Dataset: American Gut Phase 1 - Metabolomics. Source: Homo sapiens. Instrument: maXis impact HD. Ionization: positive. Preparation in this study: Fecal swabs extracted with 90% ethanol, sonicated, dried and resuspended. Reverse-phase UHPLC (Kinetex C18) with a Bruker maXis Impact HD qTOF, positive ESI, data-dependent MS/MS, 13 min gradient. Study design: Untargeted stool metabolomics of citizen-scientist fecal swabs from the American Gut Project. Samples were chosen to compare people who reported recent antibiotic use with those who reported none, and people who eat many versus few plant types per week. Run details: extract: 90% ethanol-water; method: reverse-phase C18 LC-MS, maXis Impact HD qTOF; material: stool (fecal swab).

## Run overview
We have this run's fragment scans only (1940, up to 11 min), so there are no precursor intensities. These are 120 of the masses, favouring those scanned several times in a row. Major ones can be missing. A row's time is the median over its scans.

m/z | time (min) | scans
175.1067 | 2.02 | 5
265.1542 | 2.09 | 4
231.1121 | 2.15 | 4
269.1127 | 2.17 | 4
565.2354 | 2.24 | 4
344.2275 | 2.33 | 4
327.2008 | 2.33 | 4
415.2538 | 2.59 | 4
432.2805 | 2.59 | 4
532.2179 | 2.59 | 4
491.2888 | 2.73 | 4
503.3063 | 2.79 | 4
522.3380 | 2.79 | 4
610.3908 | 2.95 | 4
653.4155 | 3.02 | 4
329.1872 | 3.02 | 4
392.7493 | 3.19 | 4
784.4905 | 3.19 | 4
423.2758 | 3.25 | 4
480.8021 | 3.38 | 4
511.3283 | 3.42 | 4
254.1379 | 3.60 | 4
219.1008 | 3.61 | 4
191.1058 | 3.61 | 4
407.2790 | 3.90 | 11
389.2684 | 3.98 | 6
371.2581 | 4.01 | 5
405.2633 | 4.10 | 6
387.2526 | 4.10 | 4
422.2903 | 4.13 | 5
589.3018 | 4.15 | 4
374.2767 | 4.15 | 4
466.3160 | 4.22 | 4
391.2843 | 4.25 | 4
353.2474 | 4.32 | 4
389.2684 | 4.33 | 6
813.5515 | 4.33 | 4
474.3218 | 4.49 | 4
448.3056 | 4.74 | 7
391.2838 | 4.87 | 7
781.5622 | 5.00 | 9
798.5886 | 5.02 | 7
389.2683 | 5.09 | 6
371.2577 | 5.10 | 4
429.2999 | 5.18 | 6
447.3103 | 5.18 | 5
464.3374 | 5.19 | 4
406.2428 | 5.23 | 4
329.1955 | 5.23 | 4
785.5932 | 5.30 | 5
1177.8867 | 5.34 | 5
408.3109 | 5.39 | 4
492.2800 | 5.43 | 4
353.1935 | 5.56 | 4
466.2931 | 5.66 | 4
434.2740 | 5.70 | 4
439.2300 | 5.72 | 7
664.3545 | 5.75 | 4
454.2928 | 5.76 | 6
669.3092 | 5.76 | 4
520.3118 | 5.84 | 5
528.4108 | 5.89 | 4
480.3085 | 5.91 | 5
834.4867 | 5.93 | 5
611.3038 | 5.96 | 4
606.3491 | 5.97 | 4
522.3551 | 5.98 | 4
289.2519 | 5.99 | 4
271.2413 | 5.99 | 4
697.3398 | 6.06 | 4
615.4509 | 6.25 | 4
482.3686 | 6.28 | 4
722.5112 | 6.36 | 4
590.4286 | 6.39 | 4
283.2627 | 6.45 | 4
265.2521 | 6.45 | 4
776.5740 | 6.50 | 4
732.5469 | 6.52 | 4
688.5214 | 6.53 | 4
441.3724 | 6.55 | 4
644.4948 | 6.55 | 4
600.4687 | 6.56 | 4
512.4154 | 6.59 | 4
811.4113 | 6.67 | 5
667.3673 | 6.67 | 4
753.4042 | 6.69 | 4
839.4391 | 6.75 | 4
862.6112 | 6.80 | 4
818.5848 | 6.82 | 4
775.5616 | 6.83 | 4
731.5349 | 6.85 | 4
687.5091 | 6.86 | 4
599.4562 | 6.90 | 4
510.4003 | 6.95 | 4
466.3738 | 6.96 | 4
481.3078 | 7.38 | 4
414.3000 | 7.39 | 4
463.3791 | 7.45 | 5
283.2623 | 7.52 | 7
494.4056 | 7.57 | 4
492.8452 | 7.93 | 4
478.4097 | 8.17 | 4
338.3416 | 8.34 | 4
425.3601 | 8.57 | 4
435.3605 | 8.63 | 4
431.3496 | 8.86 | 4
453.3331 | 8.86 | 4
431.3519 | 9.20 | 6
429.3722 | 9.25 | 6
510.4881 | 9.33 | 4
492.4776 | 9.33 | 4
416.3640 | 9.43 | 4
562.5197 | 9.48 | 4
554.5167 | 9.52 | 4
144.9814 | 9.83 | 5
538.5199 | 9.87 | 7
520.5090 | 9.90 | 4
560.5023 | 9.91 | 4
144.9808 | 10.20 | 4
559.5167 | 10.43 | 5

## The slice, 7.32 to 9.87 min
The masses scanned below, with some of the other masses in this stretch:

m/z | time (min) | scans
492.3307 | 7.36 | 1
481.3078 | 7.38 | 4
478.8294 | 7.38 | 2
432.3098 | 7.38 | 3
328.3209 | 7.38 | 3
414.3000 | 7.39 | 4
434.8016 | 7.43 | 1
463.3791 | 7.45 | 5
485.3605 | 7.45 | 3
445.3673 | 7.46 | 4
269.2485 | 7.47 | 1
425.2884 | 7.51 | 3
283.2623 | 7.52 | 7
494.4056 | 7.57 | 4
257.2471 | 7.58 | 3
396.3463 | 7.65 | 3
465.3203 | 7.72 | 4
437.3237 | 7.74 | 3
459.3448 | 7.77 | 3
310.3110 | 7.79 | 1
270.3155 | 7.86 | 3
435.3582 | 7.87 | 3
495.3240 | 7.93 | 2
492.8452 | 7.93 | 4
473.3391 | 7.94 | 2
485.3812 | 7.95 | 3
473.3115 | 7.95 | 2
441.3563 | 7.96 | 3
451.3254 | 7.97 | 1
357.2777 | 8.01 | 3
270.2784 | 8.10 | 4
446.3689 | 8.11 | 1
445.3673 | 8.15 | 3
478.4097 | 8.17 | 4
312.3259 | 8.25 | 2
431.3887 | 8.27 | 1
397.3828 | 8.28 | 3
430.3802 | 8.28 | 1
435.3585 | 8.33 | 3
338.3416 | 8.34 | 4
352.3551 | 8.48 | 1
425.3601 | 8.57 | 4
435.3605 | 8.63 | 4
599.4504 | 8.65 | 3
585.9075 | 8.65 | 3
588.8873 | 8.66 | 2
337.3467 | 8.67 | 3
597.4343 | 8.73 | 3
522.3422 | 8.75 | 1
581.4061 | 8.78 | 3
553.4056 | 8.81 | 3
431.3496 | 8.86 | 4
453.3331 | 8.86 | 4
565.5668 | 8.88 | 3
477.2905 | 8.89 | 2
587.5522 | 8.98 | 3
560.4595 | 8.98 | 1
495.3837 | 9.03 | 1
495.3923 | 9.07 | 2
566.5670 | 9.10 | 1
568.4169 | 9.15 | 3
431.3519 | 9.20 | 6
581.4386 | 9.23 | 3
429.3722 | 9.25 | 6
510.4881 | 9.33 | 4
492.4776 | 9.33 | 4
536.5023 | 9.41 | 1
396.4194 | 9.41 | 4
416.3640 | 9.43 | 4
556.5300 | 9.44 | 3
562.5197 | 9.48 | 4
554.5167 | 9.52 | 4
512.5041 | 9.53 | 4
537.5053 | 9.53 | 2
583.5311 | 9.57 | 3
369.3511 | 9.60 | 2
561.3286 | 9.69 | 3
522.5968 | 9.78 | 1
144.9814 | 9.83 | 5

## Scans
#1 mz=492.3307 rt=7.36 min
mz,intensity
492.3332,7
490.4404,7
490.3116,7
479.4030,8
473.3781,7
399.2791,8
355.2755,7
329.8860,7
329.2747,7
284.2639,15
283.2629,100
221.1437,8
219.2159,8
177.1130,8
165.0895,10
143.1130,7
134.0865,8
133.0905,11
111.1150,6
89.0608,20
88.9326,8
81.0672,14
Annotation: Tentative composition C28H46NO6+.
Fragment ions: 165.0895 = C10H13O2+; 283.2629 = C18H35O2+; 492.3332 = precursor

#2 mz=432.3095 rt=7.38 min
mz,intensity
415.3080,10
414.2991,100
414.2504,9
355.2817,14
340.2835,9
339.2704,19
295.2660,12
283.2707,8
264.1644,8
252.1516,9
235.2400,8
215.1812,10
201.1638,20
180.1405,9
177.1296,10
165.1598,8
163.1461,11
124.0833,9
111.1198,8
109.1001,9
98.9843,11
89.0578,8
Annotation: Tentative composition C26H42NO4+.
Fragment ions: 109.1001 = C8H13+; 201.1638 = C15H21+; 235.2400 = C17H31+; 340.2835 = C20H38NO3+ (C6H4O lost); 355.2817 = C21H39O4+ (C5H3N lost); 414.2991 = C26H40NO3+ (H2O lost)

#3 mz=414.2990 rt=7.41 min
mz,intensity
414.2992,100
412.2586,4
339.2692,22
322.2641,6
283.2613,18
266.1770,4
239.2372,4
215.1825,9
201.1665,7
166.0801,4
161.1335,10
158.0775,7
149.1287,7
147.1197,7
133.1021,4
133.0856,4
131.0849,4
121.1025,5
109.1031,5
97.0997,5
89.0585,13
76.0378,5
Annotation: The ion is C26H40NO3+.

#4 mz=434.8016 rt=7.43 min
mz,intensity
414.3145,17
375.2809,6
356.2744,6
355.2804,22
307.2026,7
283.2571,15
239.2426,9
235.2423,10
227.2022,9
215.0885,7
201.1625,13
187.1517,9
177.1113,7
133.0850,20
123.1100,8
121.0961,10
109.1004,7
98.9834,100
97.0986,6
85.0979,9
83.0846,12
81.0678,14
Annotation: By mass alone: 121.0961 C4H13N2O2+, 109.1004 C8H13+, 83.0846 C6H11+. No formula scored well. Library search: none.

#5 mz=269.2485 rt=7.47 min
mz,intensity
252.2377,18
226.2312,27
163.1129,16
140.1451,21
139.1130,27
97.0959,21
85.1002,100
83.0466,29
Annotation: The ion is C17H33O2+. This scan alone may not settle the call.

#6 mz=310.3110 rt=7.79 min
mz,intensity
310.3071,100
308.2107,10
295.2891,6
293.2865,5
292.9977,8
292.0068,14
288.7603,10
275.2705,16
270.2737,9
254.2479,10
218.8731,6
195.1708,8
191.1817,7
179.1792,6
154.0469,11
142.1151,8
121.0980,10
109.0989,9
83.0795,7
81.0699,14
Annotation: The ion is C20H40NO+. This scan alone may not settle the call.

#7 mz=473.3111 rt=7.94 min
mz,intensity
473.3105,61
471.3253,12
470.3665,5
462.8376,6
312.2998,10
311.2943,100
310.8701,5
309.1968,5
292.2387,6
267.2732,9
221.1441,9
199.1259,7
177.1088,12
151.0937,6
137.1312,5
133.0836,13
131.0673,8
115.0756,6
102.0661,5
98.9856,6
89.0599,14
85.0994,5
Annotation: Tentative composition C25H45O8+.
Fragment ions: 89.0599 = C4H9O2+; 115.0756 = C6H11O2+; 137.1312 = C10H17+; 311.2943 = C20H39O2+; 473.3105 = precursor

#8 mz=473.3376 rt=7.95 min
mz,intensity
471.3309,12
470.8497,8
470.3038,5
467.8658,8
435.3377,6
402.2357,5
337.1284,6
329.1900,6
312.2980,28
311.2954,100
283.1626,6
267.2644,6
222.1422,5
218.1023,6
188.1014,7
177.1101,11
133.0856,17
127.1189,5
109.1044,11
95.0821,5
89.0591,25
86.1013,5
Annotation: Tentative composition C31H46NaO2+. This scan alone may not settle the call.

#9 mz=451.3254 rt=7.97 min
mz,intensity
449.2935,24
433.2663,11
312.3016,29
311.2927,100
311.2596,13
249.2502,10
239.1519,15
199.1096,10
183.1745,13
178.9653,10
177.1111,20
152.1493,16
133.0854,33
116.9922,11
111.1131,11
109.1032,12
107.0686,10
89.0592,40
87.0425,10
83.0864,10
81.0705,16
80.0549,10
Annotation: By mass alone: 133.0854 C6H13O3+, 89.0592 C4H9O2+. Commonly read as 133.0854 (polyethylene glycol unit), 89.0592 (polyethylene glycol unit), though other structures fit. Tentative formulas, best first: C23H47O8+ 0.08. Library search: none.

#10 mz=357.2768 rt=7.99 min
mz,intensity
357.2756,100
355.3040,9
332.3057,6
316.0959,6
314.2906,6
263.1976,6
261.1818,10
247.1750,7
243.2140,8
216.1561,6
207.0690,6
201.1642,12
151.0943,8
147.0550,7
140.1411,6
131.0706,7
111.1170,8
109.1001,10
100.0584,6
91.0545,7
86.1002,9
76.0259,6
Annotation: Tentative composition C24H37O2+. This scan alone may not settle the call.

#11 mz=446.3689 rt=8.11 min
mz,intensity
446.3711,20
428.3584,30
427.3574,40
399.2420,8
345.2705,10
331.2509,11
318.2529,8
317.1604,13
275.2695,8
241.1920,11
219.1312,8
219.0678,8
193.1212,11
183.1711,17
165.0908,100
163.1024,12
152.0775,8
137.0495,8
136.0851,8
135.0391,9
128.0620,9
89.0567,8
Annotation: By mass alone: 165.0908 C10H13O2+. No formula scored well. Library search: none.

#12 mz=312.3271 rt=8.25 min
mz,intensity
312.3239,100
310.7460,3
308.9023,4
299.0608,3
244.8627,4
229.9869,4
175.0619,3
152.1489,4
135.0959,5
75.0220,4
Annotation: Tentative composition C20H42NO+. This scan alone may not settle the call.

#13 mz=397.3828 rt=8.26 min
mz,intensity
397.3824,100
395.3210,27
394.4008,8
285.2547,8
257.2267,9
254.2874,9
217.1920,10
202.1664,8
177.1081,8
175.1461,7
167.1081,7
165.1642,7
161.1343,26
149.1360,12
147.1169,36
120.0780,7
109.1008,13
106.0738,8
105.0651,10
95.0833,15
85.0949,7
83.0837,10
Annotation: The ion is C29H49+.

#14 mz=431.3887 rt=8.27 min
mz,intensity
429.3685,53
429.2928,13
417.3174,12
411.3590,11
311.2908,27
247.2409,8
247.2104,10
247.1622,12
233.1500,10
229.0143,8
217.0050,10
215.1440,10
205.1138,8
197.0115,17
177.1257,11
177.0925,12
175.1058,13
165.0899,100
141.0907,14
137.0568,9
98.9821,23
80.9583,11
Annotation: The ion is C29H51O2+.

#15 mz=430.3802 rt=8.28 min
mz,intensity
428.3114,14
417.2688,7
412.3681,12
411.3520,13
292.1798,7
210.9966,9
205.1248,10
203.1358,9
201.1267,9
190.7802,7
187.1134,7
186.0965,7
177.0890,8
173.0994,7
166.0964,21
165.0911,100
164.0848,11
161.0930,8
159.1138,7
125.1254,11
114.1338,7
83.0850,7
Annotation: Neutral losses: H2O to 412.3681. By mass alone: 83.0850 C6H11+. No formula scored well. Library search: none.

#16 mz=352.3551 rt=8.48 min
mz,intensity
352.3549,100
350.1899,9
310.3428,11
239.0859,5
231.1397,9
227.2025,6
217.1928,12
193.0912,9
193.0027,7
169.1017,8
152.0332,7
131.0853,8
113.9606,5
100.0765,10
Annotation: Tentative composition C23H46NO+. This scan alone may not settle the call.

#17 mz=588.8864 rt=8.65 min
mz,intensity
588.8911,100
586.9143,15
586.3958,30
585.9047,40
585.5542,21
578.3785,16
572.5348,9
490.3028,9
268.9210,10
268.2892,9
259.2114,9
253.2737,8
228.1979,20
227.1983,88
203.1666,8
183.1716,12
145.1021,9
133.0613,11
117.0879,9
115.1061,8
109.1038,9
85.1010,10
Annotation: By mass alone: 85.1010 C6H13+. No formula scored well. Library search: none.

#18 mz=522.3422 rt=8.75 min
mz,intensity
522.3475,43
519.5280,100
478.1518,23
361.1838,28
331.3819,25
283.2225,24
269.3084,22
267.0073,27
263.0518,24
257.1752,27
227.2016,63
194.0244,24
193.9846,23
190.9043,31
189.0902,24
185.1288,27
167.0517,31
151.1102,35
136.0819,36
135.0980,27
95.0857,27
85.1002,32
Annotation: By mass alone: 95.0857 C7H11+, 85.1002 C6H13+. No formula scored well. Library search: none.

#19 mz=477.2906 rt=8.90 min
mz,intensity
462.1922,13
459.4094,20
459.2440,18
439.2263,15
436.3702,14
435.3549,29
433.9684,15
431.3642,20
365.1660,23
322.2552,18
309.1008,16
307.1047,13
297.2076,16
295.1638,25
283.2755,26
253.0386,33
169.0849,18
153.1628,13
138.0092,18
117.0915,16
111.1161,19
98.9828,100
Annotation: By mass alone: 153.1628 C11H21+, 111.1161 C8H15+. No formula scored well. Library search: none.

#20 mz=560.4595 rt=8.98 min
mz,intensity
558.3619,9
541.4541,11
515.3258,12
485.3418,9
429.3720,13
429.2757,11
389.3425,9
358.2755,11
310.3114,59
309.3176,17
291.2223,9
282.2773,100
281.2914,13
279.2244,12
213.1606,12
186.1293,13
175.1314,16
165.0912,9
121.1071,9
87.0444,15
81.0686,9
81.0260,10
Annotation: By mass alone: 87.0444 C4H7O2+, 81.0686 C6H9+. No formula scored well. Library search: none.

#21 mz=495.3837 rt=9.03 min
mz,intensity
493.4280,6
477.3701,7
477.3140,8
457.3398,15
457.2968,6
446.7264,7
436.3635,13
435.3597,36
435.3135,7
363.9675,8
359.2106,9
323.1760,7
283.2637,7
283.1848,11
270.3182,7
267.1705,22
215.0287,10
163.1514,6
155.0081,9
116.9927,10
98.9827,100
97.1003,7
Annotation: Neutral losses: C2H4O2 to 435.3597. By mass alone: 97.1003 C7H13+. No formula scored well. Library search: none.

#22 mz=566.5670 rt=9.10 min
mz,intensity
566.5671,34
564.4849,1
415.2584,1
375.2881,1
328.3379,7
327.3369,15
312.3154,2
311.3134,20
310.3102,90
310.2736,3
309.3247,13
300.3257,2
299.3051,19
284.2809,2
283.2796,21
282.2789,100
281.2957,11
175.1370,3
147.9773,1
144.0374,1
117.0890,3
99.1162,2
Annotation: Likely N-[2-(hexadecanoylamino)ethyl]octadecanamide, CCCCCCCCCCCCCCCCCC(=O)NCCNC(=O)CCCCCCCCCCCCCCC or a close isomer (C36H72N2O2, [M+H]+). What was isolated is the M+1 isotope of that ion.

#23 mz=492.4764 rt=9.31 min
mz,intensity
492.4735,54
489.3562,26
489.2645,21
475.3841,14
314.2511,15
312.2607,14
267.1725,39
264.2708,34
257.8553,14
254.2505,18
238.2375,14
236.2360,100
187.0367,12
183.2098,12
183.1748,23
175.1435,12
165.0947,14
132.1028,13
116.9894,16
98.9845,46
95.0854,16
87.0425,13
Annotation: Tentative composition C32H62NO2+.

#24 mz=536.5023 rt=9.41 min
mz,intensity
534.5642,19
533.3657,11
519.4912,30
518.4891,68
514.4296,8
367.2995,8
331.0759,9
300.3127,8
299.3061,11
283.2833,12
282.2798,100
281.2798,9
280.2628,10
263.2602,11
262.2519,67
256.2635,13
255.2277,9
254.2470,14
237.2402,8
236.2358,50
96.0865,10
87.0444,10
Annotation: The ion is C34H66NO3+. Likely class: Sphingolipids.
Fragment ions: 87.0444 = C4H7O2+; 236.2358 = C16H30N+; 254.2470 = C16H32NO+; 256.2635 = C16H34NO+; 262.2519 = C18H32N+; 280.2628 = C18H34NO+; 518.4891 = C34H64NO2+ (H2O lost)

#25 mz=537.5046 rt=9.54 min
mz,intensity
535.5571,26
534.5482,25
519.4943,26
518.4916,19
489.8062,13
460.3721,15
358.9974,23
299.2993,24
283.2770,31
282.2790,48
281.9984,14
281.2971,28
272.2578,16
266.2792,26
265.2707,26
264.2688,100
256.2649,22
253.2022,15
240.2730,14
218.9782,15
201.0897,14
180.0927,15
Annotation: Tentative composition C34H66NO3+. What was isolated is the M+1 isotope of that ion.

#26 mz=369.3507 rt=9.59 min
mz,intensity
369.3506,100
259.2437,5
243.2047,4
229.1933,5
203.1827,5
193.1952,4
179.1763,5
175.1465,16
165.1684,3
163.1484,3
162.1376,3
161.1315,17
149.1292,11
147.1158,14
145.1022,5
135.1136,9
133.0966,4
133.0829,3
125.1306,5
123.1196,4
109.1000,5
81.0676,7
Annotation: The ion is C27H45+.

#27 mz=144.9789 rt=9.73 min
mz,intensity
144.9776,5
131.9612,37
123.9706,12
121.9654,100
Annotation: Likely inorganic or metal-containing ion. This scan alone may not settle the call.

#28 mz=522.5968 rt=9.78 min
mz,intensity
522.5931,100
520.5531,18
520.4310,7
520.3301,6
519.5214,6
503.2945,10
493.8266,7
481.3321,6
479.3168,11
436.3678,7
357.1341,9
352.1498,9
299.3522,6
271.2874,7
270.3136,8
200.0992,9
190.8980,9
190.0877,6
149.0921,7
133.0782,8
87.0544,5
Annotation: Tentative composition C36H76N+.

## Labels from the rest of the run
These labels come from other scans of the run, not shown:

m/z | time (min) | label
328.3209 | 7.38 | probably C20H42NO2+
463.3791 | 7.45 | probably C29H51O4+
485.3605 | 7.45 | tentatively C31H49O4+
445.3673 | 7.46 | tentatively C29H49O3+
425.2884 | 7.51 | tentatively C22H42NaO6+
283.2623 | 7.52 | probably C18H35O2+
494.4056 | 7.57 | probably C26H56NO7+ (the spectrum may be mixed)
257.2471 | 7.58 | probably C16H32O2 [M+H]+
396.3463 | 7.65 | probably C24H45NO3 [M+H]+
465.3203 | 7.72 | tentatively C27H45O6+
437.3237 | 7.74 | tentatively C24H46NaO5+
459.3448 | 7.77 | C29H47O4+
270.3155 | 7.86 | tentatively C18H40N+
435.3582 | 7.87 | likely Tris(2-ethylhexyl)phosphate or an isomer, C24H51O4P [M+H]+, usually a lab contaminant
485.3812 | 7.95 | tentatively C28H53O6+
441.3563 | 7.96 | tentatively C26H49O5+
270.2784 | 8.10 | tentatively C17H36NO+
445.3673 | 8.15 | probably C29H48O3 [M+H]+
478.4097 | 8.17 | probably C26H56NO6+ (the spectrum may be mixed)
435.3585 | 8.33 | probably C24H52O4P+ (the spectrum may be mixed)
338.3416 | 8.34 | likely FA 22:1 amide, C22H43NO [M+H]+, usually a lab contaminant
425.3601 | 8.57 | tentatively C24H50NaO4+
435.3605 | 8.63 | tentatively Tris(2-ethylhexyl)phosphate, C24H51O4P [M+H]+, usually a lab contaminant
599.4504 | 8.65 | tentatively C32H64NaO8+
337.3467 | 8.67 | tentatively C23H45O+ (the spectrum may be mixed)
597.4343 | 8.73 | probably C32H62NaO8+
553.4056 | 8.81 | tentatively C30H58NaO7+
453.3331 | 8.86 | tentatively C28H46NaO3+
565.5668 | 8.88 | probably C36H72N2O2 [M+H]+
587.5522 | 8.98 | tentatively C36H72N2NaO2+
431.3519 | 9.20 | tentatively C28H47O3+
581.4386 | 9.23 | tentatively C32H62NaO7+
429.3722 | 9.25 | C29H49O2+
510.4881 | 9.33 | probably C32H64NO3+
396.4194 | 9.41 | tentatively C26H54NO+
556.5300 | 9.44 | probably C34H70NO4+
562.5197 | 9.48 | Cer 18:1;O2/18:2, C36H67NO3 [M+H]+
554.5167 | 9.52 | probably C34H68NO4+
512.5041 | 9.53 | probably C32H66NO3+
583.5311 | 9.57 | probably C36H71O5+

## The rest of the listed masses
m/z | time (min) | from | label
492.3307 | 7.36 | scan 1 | tentatively C28H46NO6+
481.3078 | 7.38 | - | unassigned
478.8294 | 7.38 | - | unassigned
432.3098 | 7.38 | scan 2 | tentatively C26H42NO4+
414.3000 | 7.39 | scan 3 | probably C26H40NO3+
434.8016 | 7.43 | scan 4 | unassigned
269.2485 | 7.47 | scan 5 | probably C17H33O2+
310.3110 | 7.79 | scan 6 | probably C20H40NO+
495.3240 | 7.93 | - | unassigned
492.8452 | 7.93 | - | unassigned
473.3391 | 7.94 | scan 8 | tentatively C31H46NaO2+
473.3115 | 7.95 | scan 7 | tentatively C25H45O8+
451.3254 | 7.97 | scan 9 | unassigned
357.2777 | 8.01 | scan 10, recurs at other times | tentatively C24H37O2+ (perhaps background, or a peak's tail)
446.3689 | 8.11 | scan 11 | unassigned
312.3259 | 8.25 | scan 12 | tentatively C20H42NO+
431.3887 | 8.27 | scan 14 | probably C29H51O2+
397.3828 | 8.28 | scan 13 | probably C29H49+
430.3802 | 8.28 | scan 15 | unassigned
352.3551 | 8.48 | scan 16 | tentatively C23H46NO+
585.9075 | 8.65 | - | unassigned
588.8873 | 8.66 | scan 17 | unassigned
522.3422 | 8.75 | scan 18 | unassigned
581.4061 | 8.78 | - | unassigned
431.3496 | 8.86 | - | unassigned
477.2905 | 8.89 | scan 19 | unassigned
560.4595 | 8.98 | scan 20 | unassigned
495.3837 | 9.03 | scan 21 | unassigned
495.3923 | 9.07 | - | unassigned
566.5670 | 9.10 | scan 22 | perhaps an isotope peak of C36H73N2O2+
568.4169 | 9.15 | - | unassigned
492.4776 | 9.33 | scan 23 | tentatively C32H62NO2+
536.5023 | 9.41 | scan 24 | C34H66NO3+
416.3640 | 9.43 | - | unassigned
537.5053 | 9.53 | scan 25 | perhaps an isotope peak of C34H66NO3+
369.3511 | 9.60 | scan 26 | probably C27H45+
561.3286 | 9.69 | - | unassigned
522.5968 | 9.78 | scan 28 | tentatively C36H76N+
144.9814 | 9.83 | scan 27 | probably an inorganic or metal-containing ion